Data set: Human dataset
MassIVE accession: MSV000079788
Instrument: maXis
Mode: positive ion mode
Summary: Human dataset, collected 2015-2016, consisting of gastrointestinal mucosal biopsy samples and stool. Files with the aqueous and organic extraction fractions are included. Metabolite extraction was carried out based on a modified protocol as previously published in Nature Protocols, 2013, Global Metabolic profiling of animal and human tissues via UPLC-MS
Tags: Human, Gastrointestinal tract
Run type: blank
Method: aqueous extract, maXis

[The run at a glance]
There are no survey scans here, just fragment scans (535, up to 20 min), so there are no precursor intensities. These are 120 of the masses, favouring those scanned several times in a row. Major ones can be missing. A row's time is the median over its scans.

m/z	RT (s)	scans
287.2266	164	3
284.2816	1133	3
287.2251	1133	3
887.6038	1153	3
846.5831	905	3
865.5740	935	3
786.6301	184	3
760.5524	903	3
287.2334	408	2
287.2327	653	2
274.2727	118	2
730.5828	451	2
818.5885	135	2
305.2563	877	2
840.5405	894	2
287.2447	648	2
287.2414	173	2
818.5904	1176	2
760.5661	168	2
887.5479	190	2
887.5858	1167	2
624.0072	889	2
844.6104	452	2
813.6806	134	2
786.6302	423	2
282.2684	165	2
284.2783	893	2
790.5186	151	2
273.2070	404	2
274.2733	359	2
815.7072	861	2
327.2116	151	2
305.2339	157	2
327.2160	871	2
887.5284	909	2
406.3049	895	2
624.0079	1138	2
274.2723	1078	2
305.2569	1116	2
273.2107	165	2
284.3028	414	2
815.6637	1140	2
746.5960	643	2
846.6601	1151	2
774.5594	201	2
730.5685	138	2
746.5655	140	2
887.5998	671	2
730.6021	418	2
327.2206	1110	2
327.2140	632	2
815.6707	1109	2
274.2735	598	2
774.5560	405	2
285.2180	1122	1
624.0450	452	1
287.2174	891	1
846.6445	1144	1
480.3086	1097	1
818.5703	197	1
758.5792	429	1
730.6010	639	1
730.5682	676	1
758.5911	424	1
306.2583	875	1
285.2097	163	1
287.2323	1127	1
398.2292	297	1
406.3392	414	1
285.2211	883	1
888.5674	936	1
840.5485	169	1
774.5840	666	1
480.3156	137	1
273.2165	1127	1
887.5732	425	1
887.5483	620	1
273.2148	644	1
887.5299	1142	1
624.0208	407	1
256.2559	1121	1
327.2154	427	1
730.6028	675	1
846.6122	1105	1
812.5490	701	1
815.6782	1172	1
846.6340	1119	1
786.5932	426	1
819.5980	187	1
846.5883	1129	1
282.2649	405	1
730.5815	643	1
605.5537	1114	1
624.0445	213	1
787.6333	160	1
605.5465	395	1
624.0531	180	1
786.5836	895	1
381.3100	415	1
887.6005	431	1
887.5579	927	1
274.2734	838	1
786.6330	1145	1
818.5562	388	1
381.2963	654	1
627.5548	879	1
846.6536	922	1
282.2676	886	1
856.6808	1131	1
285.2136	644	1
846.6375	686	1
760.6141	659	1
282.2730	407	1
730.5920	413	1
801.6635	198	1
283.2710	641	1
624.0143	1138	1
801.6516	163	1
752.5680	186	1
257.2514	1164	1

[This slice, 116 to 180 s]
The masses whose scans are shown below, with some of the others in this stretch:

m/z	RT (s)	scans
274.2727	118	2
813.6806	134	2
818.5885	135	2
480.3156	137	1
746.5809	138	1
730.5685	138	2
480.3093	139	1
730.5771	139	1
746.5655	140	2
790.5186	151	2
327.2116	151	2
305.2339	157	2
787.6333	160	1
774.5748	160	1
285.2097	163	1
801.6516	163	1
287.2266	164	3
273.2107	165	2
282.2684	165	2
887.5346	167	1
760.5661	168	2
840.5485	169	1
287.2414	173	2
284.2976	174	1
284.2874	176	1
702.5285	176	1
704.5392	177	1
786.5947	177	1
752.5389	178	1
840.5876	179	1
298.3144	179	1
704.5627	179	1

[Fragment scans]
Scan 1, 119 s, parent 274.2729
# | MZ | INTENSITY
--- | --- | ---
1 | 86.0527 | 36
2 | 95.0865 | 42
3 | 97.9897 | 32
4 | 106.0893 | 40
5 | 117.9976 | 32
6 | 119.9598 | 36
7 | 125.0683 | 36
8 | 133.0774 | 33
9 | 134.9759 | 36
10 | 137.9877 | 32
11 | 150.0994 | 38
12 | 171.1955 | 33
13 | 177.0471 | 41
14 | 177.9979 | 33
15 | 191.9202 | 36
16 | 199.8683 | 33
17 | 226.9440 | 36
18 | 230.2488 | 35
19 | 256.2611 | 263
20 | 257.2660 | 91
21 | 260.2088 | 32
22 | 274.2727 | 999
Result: Ion formula probably C16H36NO2+.

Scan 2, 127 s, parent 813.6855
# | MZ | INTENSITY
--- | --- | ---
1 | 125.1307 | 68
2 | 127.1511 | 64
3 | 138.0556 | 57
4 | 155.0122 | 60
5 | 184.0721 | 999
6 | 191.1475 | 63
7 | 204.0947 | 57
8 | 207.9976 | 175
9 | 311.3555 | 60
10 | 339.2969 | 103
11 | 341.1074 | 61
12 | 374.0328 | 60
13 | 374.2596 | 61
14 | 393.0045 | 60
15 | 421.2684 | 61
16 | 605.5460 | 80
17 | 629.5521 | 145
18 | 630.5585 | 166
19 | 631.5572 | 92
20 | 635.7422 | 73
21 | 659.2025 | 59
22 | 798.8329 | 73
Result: sphingomyelin; SM 42:2;O2; C47H93N2O6P; [M+H]+.
Peaks: 630.5585 C37H77NO4P+; 339.2969 C20H39N2O2+; 184.0721 C5H15NO4P+; 138.0556 C7H8NO2+

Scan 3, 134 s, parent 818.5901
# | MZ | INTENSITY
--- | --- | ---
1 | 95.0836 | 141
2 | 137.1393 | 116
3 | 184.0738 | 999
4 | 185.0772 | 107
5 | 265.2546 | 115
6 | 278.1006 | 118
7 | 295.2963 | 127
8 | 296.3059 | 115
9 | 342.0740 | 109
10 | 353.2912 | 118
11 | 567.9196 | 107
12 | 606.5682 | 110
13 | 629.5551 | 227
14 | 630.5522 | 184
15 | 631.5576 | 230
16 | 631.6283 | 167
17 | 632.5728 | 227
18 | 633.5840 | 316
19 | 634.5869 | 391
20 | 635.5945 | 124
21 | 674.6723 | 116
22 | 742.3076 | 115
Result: Fragments are those of a phosphatidylserine. Mass fits PS 38:1, C44H84NO10P, as [M+H]+.
Peaks: 635.5945 C41H79O4+; 634.5869 C37H81NO4P+; 633.5840 C41H77O4+; 632.5728 C37H79NO4P+; 630.5522 C37H77NO4P+; 295.2963 C20H39O+

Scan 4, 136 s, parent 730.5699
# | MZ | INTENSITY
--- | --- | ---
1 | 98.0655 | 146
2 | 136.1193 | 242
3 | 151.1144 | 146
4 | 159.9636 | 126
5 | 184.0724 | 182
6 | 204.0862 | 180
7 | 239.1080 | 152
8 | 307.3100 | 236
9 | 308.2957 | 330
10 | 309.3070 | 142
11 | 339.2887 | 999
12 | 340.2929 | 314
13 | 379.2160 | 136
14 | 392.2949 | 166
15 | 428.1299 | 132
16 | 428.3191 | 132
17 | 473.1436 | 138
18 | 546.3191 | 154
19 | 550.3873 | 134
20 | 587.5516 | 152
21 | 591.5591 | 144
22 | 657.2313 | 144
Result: Ion formula probably C41H81NO7P+.

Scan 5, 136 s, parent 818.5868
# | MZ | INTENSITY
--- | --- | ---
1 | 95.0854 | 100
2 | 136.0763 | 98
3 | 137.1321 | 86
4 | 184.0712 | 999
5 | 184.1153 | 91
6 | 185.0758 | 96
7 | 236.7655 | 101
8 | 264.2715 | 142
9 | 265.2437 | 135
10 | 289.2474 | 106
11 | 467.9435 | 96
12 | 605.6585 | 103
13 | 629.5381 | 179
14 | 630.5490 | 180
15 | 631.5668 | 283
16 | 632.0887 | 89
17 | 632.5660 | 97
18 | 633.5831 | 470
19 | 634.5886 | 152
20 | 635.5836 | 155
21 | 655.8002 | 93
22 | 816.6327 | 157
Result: [M+H]+ of PS 38:1, C44H84NO10P (rule-based lipid annotation).
Peaks: 633.5831 C41H77O4+; 631.5668 C41H75O4+; 605.6585 C42H85O+; 137.1321 C10H17+; 136.0763 C8H10NO+; 95.0854 C7H11+

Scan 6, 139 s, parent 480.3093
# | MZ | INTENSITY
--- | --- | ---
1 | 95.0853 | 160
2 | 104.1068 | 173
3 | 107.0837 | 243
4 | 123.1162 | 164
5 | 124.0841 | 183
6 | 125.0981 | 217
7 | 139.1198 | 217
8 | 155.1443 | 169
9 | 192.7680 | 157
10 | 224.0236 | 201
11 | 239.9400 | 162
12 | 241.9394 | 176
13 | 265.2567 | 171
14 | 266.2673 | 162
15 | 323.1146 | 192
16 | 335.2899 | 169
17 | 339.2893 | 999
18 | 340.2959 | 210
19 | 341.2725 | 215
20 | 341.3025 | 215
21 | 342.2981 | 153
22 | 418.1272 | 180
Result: Level 3: LPE 18:1 | C23H46NO7P | [M+H]+.
Peaks: 342.2981 C20H40NO3+; 341.3025 C21H41O3+; 339.2893 C21H39O3+; 123.1162 C9H15+; 95.0853 C7H11+

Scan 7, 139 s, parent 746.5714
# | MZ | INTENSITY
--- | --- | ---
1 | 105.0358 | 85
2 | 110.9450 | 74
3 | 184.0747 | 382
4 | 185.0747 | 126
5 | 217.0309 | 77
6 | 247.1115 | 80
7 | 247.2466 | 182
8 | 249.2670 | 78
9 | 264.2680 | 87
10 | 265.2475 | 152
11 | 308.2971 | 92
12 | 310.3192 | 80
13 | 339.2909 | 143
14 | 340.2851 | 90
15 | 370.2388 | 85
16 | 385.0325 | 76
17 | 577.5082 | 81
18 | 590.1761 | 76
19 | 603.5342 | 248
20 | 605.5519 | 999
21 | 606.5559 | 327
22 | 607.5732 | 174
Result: Ion formula probably C41H81NO8P+. Confidence 0.90. Likely class: Glycerophospholipids.
Peaks: 605.5519 C39H73O4+; 603.5342 C39H71O4+; 370.2388 C23H32NO3+; 340.2851 C20H38NO3+; 264.2680 C18H34N+; 247.1115 C18H15O+; 184.0747 C12H10NO+

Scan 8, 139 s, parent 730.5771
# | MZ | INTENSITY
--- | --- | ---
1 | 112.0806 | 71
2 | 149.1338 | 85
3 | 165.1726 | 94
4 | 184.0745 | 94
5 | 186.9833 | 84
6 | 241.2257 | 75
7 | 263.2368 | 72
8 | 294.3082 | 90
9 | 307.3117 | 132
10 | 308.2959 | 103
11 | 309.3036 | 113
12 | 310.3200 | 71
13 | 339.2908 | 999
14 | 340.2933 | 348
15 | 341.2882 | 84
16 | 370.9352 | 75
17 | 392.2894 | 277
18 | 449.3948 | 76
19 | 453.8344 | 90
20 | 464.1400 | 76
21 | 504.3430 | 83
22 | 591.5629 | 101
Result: Composition C41H81NO7P+; not identified further. Confidence 0.93. Likely class: Glycerophospholipids.
Peaks: 504.3430 C26H51NO6P+; 449.3948 C29H53O3+; 392.2894 C20H43NO4P+; 308.2959 C20H38NO+; 263.2368 C18H31O+

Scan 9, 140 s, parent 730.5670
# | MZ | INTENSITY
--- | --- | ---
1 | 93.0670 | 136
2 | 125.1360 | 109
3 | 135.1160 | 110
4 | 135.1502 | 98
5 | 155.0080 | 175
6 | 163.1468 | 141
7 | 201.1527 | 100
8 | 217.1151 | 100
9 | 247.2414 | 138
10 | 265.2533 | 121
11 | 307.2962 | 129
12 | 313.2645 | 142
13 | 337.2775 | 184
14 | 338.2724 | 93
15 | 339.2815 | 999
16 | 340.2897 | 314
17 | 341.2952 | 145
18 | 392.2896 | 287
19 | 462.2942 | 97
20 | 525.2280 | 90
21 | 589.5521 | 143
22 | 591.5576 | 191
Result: Ion formula probably C41H81NO7P+. Confidence 0.74. Likely class: Glycerophospholipids.
Peaks: 589.5521 C39H73O3+; 462.2942 C23H45NO6P+; 392.2896 C20H43NO4P+; 307.2962 C21H39O+; 265.2533 C18H33O+; 247.2414 C18H31+; 163.1468 C12H19+; 135.1160 C10H15+

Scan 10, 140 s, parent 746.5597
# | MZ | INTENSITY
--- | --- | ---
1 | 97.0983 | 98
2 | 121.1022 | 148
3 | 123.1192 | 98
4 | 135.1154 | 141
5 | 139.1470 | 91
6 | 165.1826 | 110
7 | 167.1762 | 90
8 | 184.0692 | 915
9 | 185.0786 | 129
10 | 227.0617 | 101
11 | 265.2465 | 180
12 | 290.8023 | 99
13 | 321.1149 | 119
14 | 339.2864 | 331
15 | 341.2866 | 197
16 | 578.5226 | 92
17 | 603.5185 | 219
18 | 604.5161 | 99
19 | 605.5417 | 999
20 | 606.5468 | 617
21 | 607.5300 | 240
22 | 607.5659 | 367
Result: Ion formula probably C37H80NO13+. The call may need more than this one scan.

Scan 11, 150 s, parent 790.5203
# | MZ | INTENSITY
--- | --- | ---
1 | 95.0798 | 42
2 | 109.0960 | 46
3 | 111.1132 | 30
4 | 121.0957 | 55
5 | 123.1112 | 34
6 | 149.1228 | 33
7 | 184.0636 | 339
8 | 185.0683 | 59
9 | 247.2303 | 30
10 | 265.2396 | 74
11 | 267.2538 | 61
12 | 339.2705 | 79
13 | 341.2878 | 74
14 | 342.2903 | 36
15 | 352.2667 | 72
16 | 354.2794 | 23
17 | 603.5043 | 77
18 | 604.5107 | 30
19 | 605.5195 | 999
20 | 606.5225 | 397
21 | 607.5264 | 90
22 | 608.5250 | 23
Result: Ion C41H77NO11P+, likely [M+H]+ of C41H76NO11P; structure open. Confidence 0.74.
Peaks: 352.2667 C17H38NO6+

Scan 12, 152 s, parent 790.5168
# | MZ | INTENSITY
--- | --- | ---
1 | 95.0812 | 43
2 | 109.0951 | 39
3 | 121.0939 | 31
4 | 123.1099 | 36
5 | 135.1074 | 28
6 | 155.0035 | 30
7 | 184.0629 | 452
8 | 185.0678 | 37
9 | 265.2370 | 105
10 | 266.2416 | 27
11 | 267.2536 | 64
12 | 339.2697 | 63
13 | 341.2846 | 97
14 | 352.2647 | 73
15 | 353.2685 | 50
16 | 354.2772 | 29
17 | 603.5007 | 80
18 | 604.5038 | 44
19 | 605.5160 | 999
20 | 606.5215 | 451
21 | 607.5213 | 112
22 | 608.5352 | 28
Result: Ion C41H77NO11P+, likely [M+H]+ of C41H76NO11P; structure open. Confidence 0.75.
Peaks: 605.5160 C38H69O5+; 604.5038 C34H71NO5P+; 603.5007 C38H67O5+; 353.2685 C21H37O4+; 352.2647 C24H34NO+; 341.2846 C24H37O+; 339.2697 C24H35O+

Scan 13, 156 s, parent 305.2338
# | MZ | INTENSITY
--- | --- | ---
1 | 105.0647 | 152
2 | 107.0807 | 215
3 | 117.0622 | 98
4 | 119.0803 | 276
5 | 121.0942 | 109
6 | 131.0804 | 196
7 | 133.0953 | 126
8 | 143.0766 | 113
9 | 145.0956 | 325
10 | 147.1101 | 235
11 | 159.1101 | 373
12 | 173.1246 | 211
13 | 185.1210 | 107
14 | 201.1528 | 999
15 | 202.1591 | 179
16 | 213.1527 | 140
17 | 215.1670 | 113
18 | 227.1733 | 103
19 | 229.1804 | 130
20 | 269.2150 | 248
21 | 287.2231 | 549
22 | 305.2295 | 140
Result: Neutral losses: H2O to 287.2231. Fragments with one fitting formula: 105.0647 C3H9N2O2+.

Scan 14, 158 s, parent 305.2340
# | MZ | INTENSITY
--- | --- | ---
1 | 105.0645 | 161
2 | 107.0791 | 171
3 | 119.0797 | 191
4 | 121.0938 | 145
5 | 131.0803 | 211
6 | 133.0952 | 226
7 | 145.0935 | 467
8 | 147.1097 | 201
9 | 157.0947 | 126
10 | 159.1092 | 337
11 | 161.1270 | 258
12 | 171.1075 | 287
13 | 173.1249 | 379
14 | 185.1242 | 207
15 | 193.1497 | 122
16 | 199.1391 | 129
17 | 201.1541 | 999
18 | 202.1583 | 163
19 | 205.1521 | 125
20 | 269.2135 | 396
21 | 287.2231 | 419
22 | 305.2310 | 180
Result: Neutral losses: H2O to 287.2231, 2 H2O to 269.2135. Fragments with one fitting formula: 105.0645 C3H9N2O2+.

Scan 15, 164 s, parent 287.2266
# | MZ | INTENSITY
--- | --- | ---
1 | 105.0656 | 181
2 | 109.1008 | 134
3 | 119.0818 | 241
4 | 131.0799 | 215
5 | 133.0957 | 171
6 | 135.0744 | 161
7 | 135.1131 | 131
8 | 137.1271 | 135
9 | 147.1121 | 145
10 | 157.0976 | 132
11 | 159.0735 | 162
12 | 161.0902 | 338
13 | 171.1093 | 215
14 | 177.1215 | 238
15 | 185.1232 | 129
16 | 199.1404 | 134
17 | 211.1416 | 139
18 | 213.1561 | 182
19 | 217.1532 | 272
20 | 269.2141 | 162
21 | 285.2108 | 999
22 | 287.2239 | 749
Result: Fragments with one fitting formula: 109.1008 C8H13+.

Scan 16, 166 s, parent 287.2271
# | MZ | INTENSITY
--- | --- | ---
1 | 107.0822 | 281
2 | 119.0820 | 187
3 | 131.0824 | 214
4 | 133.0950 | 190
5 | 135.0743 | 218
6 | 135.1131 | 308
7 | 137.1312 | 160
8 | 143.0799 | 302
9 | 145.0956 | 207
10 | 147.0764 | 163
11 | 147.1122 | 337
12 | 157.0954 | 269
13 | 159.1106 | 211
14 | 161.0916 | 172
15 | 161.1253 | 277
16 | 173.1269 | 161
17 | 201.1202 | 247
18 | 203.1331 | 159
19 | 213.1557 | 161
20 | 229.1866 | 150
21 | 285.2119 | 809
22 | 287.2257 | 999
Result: No annotation.

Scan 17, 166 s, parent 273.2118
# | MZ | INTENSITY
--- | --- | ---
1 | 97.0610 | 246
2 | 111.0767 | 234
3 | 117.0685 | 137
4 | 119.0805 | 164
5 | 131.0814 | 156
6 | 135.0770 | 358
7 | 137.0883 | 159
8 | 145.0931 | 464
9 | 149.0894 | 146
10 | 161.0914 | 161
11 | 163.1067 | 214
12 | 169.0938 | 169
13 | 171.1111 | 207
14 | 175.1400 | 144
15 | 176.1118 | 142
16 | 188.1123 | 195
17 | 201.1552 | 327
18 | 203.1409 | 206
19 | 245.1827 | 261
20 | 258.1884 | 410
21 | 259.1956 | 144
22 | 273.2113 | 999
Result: No annotation.

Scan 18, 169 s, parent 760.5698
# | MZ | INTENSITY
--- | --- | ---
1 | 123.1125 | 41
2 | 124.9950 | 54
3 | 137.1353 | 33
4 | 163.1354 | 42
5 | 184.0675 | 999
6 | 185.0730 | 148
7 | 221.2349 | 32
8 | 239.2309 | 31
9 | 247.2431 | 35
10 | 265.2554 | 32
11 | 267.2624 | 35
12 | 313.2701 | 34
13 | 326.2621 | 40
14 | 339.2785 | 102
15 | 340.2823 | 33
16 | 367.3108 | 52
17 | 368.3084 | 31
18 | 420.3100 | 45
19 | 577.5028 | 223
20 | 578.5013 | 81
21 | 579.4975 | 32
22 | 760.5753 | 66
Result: Ion formula probably C45H78NO8+. Some main peaks are unassigned, so the spectrum may be mixed.

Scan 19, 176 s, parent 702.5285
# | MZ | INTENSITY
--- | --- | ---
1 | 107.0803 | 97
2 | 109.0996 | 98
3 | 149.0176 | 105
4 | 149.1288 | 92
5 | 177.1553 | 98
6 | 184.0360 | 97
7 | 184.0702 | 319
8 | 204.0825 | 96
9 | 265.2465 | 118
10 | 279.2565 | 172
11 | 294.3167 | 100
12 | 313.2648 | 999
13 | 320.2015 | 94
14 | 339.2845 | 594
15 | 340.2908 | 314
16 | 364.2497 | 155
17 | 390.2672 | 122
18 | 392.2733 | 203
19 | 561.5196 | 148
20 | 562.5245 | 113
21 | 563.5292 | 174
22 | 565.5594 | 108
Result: Fragments with one fitting formula: 107.0803 C3H11N2O2+.

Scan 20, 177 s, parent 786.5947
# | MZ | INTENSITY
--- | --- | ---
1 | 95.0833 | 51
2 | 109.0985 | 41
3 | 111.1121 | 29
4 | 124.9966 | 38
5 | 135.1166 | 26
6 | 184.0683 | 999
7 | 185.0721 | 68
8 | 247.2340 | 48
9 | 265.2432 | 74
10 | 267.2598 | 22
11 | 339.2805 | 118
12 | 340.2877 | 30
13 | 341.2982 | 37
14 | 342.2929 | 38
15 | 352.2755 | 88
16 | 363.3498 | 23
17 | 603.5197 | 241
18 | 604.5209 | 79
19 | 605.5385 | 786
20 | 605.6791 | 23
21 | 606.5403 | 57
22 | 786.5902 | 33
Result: Ion formula probably C44H85NO8P+.

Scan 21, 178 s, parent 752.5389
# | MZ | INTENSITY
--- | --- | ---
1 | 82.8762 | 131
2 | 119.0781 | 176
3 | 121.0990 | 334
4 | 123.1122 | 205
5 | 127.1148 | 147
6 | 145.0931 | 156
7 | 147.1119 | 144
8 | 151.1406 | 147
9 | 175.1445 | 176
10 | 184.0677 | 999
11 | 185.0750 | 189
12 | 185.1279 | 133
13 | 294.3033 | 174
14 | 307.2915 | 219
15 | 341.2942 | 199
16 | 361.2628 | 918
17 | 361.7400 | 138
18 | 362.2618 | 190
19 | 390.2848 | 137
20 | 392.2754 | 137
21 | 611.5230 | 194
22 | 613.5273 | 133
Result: Neutral losses: C2H8NO4P to 611.5230.

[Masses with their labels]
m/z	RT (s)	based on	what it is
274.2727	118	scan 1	tentatively C16H36NO2+
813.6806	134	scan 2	SM 42:2;O2, C47H93N2O6P [M+H]+
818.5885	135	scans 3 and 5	PS 38:1, C44H84NO10P [M+H]+
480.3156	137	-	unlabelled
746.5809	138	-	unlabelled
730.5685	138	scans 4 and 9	tentatively C41H81NO7P+
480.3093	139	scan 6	LPE 18:1, C23H46NO7P [M+H]+
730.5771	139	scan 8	C41H81NO7P+
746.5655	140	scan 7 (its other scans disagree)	tentatively C41H81NO8P+
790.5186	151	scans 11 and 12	probably C41H76NO11P [M+H]+
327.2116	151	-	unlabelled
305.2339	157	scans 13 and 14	unlabelled
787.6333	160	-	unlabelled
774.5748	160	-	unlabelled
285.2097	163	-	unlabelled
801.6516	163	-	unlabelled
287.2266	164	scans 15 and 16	unlabelled
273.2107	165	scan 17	unlabelled
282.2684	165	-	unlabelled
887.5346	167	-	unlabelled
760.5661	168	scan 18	tentatively C45H78NO8+ (the spectrum may be mixed)
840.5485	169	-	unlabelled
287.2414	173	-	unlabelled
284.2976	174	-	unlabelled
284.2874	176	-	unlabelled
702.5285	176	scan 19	unlabelled
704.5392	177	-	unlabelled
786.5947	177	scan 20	tentatively C44H85NO8P+
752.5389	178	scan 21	unlabelled
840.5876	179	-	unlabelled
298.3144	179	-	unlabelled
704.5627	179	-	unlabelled